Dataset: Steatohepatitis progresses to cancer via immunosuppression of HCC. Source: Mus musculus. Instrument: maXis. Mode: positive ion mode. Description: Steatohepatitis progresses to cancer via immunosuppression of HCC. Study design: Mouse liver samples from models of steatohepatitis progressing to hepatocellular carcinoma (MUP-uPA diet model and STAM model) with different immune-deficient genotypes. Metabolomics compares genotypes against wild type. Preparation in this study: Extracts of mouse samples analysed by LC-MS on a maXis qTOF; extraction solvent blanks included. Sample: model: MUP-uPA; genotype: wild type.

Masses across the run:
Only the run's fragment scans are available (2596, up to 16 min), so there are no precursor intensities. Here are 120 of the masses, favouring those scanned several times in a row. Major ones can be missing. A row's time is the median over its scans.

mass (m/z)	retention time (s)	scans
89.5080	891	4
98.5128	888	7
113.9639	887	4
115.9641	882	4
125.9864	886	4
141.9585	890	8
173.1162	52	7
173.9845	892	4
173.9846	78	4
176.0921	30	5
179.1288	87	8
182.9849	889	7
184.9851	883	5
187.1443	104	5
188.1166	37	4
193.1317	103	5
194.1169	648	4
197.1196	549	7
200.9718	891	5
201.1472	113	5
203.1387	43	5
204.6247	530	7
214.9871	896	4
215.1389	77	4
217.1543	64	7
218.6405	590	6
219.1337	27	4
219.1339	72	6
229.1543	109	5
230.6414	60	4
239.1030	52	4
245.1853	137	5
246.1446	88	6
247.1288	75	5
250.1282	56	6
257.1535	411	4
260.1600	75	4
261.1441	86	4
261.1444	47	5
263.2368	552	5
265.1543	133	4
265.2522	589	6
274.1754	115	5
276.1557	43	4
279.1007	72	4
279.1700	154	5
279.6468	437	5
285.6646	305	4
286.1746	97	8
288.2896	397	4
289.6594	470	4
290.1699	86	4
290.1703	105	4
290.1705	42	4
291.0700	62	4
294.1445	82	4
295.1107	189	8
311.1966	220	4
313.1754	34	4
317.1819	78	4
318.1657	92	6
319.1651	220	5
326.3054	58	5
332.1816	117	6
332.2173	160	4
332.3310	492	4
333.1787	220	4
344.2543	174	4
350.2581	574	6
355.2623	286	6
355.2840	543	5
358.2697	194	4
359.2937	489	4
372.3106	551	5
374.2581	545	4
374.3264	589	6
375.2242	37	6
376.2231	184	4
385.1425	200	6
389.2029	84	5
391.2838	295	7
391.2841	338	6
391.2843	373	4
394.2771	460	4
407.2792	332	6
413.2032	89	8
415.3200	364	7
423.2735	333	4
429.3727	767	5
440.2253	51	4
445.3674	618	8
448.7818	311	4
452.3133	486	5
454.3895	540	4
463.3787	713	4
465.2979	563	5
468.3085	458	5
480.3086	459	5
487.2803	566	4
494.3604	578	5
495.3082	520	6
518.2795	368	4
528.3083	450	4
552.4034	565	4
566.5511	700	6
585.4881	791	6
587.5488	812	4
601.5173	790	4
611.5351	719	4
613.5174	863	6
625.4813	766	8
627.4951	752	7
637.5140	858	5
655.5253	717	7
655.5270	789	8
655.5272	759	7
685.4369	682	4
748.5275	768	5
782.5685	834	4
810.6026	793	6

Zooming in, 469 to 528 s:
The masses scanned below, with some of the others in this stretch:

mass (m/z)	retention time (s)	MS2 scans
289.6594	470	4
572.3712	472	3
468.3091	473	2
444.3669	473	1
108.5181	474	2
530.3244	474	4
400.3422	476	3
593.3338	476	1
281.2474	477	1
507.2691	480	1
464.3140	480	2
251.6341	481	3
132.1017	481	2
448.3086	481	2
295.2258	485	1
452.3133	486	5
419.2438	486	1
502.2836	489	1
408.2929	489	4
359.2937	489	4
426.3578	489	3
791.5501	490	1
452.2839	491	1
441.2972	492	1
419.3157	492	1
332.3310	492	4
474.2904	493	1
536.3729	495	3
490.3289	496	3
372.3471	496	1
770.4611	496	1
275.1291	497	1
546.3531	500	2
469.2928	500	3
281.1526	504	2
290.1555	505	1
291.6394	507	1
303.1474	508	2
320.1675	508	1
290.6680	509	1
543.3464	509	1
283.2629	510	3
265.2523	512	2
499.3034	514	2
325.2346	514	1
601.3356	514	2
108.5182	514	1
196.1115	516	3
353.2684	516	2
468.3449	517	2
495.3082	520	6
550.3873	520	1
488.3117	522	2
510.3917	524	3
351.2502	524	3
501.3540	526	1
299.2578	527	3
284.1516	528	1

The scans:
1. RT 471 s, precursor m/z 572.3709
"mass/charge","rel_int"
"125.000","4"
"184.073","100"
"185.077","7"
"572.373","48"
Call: The ion is C30H55NO7P+. Class: Glycerophospholipids.
Peaks: m/z 184.073 C5H15NO4P+ | m/z 572.373 C30H55NO7P+ (precursor)

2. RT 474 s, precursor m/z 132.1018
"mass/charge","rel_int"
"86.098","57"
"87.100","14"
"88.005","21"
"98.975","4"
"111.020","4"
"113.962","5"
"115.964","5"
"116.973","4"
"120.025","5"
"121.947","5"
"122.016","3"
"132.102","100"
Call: The ion is C6H14NO2+. A better scan would help confirm this.

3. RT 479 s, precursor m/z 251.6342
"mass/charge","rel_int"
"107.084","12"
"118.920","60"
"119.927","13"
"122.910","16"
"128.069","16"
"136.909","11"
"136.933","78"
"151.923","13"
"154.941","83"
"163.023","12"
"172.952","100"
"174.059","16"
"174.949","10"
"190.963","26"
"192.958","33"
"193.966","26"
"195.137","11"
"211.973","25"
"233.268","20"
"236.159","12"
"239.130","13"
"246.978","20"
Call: Reads as inorganic or metal-containing ion.

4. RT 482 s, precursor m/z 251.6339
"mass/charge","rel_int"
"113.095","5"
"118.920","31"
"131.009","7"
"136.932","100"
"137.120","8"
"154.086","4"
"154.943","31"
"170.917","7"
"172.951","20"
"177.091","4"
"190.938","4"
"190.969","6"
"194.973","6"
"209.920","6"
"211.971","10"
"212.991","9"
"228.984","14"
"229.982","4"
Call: Reads as inorganic or metal-containing ion. A better scan would help confirm this.

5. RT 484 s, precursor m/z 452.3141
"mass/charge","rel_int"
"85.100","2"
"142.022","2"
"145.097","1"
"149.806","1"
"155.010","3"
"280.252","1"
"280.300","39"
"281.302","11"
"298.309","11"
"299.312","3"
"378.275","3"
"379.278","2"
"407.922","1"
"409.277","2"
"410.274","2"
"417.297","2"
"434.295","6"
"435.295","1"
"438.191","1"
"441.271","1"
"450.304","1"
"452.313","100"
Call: A weak lead: LPE O-17:1, C22H46NO6P, [M+H]+.
Peaks: m/z 85.100 C6H13+ | m/z 155.010 C3H8O5P+ | m/z 280.300 C19H38N+ loss of C3H9O6P | m/z 452.313 C22H47NO6P+ (precursor)

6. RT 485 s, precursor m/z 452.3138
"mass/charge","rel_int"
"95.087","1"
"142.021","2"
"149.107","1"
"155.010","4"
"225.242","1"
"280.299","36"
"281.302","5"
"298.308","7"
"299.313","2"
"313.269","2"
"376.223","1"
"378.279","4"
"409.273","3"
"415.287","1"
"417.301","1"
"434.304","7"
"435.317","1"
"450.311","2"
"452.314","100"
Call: Ion formula probably C22H47NO6P+. A better scan would help confirm this.

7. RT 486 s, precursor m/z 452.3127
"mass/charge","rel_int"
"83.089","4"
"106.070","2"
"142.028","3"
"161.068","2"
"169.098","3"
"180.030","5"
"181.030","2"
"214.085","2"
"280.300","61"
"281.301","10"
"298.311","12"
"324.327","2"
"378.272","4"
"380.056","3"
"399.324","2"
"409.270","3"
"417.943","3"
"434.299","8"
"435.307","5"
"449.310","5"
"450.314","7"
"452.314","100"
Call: Ion formula probably C22H47NO6P+.
Peaks: m/z 169.098 C6H18O3P+ | m/z 280.300 C19H38N+ loss of C3H9O6P | m/z 298.311 C19H40NO+ loss of C3H7O5P | m/z 409.270 C20H42O6P+ loss of C2H5N | m/z 452.314 C22H47NO6P+ (precursor)

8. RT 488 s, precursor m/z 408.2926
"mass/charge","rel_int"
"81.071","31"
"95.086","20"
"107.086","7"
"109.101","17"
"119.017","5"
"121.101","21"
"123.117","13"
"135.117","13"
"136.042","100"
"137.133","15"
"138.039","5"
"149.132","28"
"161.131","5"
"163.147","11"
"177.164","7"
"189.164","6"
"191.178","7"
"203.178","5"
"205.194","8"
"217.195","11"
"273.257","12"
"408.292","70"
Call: Likely formula C24H41NO2S ([M+H]+, ion C24H42NO2S+). Class: Prenol lipids.
Peaks: m/z 95.086 C7H11+ | m/z 107.086 C8H11+ | m/z 109.101 C8H13+ | m/z 119.017 C4H7O2S+ | m/z 121.101 C9H13+ | m/z 123.117 C9H15+ | m/z 135.117 C10H15+ | m/z 136.042 C4H10NO2S+ | m/z 137.133 C10H17+ | m/z 149.132 C11H17+ | m/z 177.164 C13H21+ | m/z 189.164 C14H21+ | m/z 217.195 C16H25+ loss of C8H17NO2S | m/z 408.292 C24H42NO2S+ (precursor)
Chance of each structure for C24H41NO2S [M+H]+: COC(=O)C(N)CSCC=C(C)CCC=C(C)CCC=C(C)CCC=C(C)C 33% | COC(=O)C(CS)NCC=C(C)CCC=C(C)CCC=C(C)CCC=C(C)C 5% | COC(=O)C(N)CSC(C=C(C)CCC=C(C)C)CC=C(C)CCC=C(C)C 3% | something else 59%

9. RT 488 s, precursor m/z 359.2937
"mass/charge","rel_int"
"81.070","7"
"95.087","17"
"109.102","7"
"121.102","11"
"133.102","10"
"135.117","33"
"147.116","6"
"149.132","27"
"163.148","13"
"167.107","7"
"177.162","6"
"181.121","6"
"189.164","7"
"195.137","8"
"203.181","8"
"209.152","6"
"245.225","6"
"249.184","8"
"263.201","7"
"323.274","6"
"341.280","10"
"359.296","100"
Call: Tentatively Lithocholic acid, CC(CCC(=O)O)C1CCC2C3CCC4CC(O)CCC4(C)C3CCC12C (C24H40O3, [M+H-H2O]+). Class: Steroids and steroid derivatives.
Peaks: m/z 81.070 C6H9+ | m/z 109.102 C8H13+ | m/z 121.102 C9H13+ | m/z 133.102 C10H13+ | m/z 135.117 C10H15+ | m/z 147.116 C11H15+ | m/z 149.132 C11H17+ | m/z 163.148 C12H19+ loss of C12H20O2 | m/z 167.107 C10H15O2+ loss of C14H24 | m/z 189.164 C14H21+ loss of C10H18O2 | m/z 203.181 C15H23+ loss of C9H16O2 | m/z 249.184 C16H25O2+ loss of C8H14 | m/z 263.201 C17H27O2+ loss of C7H12 | m/z 323.274 C24H35+ loss of 2 H2O | m/z 359.296 C24H39O2+ (precursor)
Chance of each structure for C24H40O3 [M+H-H2O]+: Lithocholic acid, CC(CCC(=O)O)C1CCC2C3CCC4CC(O)CCC4(C)C3CCC12C 58% | CC(CCC(=O)O)C1CCC2C3CCC4CCCC(O)C4(C)C3CCC12C 4% | 7alpha-Hydroxy-5beta-cholan-24-oic Acid, CC(CCC(=O)O)C1CCC2C3C(O)CC4CCCCC4(C)C3CCC12C 3% | something else 35%

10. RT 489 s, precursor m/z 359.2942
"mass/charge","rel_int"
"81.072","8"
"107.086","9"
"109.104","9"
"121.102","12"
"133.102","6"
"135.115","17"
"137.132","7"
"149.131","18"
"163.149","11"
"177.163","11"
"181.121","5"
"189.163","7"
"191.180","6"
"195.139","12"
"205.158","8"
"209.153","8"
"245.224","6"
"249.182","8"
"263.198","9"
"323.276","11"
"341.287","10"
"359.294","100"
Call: The ion is C24H39O2+. A better scan would help confirm this.

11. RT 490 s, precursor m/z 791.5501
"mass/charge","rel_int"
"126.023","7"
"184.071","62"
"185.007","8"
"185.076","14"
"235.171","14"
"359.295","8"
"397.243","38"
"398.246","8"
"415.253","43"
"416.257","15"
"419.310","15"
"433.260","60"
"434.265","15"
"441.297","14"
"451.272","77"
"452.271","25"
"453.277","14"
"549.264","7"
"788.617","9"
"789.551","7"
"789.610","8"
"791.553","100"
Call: Unassigned.

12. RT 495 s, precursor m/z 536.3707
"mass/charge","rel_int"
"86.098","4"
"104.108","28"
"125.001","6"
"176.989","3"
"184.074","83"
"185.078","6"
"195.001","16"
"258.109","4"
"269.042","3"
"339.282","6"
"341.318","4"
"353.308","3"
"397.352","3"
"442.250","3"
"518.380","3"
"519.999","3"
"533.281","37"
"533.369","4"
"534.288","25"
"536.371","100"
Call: Level 3: LPC 19:1 | C27H54NO7P | [M+H]+.
Peaks: m/z 104.108 C5H14NO+ | m/z 184.074 C5H15NO4P+ | m/z 536.371 C27H55NO7P+ (precursor)

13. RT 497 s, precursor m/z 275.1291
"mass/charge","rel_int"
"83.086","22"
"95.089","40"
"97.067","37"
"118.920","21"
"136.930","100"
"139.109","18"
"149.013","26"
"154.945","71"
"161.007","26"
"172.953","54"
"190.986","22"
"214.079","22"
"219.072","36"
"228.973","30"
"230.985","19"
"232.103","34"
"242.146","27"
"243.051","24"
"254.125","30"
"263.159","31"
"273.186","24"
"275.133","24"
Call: Low-mass fragments fit 83.086 C6H11+.

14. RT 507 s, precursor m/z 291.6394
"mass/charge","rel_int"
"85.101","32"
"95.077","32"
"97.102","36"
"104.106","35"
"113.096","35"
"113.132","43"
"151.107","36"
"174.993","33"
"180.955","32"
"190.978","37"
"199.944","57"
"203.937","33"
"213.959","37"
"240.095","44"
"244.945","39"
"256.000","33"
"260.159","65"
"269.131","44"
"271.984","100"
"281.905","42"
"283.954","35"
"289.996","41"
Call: Not annotated.

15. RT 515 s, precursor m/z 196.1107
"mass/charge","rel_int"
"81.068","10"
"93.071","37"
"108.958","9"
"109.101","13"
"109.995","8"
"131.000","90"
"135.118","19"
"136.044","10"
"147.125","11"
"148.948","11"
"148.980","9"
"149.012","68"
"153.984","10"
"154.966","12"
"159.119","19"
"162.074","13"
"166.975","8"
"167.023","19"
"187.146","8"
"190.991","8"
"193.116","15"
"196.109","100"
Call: Low-mass fragments fit 147.125 C5H15N4O+.

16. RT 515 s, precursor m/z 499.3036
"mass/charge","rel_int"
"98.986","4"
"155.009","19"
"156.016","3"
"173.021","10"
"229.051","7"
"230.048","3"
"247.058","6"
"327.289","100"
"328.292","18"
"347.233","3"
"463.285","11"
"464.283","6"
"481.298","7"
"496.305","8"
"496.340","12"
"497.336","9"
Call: A weak lead: LPG 17:0, C23H47O9P, [M+H]+. A better scan would help confirm this.
Peaks: m/z 173.021 C3H10O6P+ | m/z 247.058 C6H16O8P+ | m/z 327.289 C20H39O3+ loss of C3H9O6P | m/z 463.285 C23H44O7P+ loss of 2 H2O

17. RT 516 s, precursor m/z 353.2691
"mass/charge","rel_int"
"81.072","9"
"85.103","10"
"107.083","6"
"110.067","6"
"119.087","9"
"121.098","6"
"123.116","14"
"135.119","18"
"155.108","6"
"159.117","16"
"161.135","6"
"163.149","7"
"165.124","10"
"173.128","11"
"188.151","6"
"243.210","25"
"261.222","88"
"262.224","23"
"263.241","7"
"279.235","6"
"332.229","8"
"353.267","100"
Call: A weak lead: MG 18:3, C21H36O4, [M+H]+.
Peaks: m/z 155.108 C9H15O2+ loss of C12H22O2 | m/z 159.117 C12H15+ | m/z 163.149 C12H19+ loss of C9H18O4 | m/z 243.210 C18H27+ | m/z 261.222 C18H29O+ loss of C3H8O3 | m/z 353.267 C21H37O4+ (precursor)

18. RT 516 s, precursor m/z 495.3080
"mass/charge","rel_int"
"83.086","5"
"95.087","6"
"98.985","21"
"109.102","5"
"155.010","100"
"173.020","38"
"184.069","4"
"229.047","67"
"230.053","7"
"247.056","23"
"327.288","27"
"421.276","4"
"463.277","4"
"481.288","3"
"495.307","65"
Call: Probably LPG O-18:2, C24H47O8P, as [M+H]+.
Peaks: m/z 83.086 C6H11+ | m/z 98.985 H4O4P+ | m/z 109.102 C8H13+ | m/z 155.010 C3H8O5P+ | m/z 229.047 C6H14O7P+ | m/z 495.307 C24H48O8P+ (precursor)

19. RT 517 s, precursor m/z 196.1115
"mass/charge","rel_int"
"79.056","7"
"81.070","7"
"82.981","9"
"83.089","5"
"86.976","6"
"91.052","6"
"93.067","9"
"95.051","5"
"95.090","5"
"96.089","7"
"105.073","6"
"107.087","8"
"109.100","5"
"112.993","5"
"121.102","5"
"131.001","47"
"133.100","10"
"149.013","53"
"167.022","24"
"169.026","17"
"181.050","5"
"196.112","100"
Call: Ion formula probably C14H14N+. Possibly formed in the source. Some main peaks are unassigned, so the spectrum may be mixed.

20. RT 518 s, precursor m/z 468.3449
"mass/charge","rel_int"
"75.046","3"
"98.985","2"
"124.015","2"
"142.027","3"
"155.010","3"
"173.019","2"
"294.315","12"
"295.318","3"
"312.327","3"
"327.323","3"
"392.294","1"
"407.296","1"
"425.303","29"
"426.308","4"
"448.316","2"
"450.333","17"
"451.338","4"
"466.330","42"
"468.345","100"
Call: The ion is C23H51NO6P+. Class: Glycerophospholipids.
Peaks: m/z 142.027 C2H9NO4P+ | m/z 155.010 C3H8O5P+ | m/z 294.315 C20H40N+ | m/z 312.327 C20H42NO+ loss of C3H9O5P | m/z 425.303 C21H46O6P+ loss of C2H5N | m/z 450.333 C23H49NO5P+ loss of H2O | m/z 468.345 C23H51NO6P+ (precursor)

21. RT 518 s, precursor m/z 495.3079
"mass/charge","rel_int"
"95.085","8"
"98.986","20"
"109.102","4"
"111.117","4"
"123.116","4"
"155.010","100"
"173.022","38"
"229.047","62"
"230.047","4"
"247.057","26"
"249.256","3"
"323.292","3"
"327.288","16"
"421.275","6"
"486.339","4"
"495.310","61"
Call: Probably LPG O-18:2, C24H47O8P, as [M+H]+.
Peaks: m/z 95.085 C7H11+ | m/z 123.116 C9H15+ | m/z 155.010 C3H8O5P+ | m/z 173.022 C3H10O6P+ | m/z 229.047 C6H14O7P+ | m/z 247.057 C6H16O8P+ | m/z 495.310 C24H48O8P+ (precursor)

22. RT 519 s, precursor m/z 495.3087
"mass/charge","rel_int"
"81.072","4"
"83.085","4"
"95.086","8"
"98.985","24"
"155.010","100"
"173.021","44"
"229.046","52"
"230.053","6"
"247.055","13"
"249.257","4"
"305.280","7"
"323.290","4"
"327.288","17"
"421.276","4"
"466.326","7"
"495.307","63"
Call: Probably LPG O-18:2, C24H47O8P, as [M+H]+.
Peaks: m/z 95.086 C7H11+ | m/z 98.985 H4O4P+ | m/z 155.010 C3H8O5P+ | m/z 173.021 C3H10O6P+ | m/z 495.307 C24H48O8P+ (precursor)

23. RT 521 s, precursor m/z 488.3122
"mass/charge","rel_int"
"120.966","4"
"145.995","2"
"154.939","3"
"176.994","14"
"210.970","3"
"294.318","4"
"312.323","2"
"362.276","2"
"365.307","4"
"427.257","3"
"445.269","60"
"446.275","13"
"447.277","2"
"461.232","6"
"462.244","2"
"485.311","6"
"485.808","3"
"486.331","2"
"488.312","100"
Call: A weak lead: LPE O-18:1, C23H48NO6P, [M+Na]+. A better scan would help confirm this.
Peaks: m/z 176.994 C3H7NaO5P+ | m/z 445.269 C21H43NaO6P+ loss of C2H5N | m/z 488.312 C23H48NNaO6P+ (precursor)

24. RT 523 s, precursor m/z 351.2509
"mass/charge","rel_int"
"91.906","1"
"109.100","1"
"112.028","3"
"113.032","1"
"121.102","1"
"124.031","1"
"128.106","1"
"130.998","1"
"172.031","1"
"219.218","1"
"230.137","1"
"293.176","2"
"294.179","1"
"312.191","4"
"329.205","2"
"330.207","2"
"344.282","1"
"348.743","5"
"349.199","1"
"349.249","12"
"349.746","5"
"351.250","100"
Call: The ion is C19H36NaO4+. This ion alone may not settle the call.

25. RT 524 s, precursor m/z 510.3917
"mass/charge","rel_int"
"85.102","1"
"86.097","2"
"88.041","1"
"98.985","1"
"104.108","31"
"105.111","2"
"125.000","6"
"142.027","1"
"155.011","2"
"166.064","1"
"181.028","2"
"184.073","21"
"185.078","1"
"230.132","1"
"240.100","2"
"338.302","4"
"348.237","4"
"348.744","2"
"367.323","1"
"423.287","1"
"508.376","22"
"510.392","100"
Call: Likely formula C26H56NO6P ([M+H]+, ion C26H57NO6P+). Class: Glycerophospholipids.
Peaks: m/z 85.102 C6H13+ | m/z 86.097 C5H12N+ | m/z 104.108 C5H14NO+ | m/z 125.000 C2H6O4P+ | m/z 155.011 C3H8O5P+ | m/z 166.064 C5H13NO3P+ | m/z 184.073 C5H15NO4P+ | m/z 240.100 C8H19NO5P+ | m/z 510.392 C26H57NO6P+ (precursor)

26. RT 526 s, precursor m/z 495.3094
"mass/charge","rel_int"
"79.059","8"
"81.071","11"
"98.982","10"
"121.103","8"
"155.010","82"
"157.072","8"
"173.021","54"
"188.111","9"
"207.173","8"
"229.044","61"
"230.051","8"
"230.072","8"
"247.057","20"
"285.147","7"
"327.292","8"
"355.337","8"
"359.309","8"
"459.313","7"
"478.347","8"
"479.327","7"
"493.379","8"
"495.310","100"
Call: A weak lead: LPG O-18:2, C24H47O8P, [M+H]+. A better scan would help confirm this.
Peaks: m/z 155.010 C3H8O5P+ | m/z 173.021 C3H10O6P+ | m/z 247.057 C6H16O8P+ | m/z 285.147 C11H26O6P+ | m/z 495.310 C24H48O8P+ (precursor)

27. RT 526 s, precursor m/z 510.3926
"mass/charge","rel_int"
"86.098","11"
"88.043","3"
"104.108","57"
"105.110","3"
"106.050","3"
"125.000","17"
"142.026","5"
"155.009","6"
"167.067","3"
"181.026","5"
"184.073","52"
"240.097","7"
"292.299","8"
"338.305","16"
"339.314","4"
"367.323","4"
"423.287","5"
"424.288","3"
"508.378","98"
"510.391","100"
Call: The ion is C26H57NO6P+. Class: Glycerophospholipids.
Peaks: m/z 104.108 C5H14NO+ | m/z 125.000 C2H6O4P+ | m/z 142.026 C2H9NO4P+ | m/z 181.026 C5H10O5P+ | m/z 184.073 C5H15NO4P+ | m/z 423.287 C21H44O6P+ loss of C5H13N | m/z 510.391 C26H57NO6P+ (precursor)

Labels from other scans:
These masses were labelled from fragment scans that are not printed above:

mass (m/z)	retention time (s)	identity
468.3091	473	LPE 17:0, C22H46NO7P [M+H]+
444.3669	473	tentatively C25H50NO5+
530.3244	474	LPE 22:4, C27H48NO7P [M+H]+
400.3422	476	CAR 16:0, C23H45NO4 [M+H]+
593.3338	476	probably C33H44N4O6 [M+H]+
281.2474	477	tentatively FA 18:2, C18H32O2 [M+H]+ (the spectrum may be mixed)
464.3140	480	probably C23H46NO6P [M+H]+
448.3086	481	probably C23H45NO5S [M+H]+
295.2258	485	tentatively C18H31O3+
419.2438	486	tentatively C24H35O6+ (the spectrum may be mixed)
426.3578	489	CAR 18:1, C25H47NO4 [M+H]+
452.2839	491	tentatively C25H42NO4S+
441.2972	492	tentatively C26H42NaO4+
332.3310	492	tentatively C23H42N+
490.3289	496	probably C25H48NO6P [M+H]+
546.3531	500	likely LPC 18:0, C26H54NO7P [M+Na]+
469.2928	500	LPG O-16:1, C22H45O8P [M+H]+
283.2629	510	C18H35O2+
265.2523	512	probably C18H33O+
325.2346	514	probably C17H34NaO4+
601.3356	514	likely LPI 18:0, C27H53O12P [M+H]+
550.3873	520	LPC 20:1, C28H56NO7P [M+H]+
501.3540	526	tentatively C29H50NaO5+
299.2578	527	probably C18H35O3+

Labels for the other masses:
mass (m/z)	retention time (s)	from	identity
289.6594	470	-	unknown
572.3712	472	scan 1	C30H55NO7P+
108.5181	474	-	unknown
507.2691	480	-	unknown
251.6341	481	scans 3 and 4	probably an inorganic or metal-containing ion
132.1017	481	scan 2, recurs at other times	probably C6H14NO2+ (perhaps background, or a peak's tail)
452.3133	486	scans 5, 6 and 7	tentatively LPE O-17:1, C22H46NO6P [M+H]+
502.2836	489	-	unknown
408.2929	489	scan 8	probably C24H41NO2S [M+H]+
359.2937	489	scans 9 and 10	tentatively Lithocholic acid, C24H40O3 [M+H-H2O]+
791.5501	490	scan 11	unknown
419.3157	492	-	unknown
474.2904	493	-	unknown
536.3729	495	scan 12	LPC 19:1, C27H54NO7P [M+H]+
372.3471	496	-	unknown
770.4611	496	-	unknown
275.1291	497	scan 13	unknown
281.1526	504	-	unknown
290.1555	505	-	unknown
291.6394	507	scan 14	unknown
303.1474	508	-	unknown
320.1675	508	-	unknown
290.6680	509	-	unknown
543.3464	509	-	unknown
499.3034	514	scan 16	tentatively LPG 17:0, C23H47O9P [M+H]+
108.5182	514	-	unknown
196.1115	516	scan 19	tentatively C14H14N+ (the spectrum may be mixed)
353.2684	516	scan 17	tentatively MG 18:3, C21H36O4 [M+H]+
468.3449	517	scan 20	C23H51NO6P+
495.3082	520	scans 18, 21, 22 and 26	likely LPG O-18:2, C24H47O8P [M+H]+
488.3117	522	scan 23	tentatively LPE O-18:1, C23H48NO6P [M+Na]+
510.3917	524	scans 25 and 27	probably C26H56NO6P [M+H]+
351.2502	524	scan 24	probably C19H36NaO4+
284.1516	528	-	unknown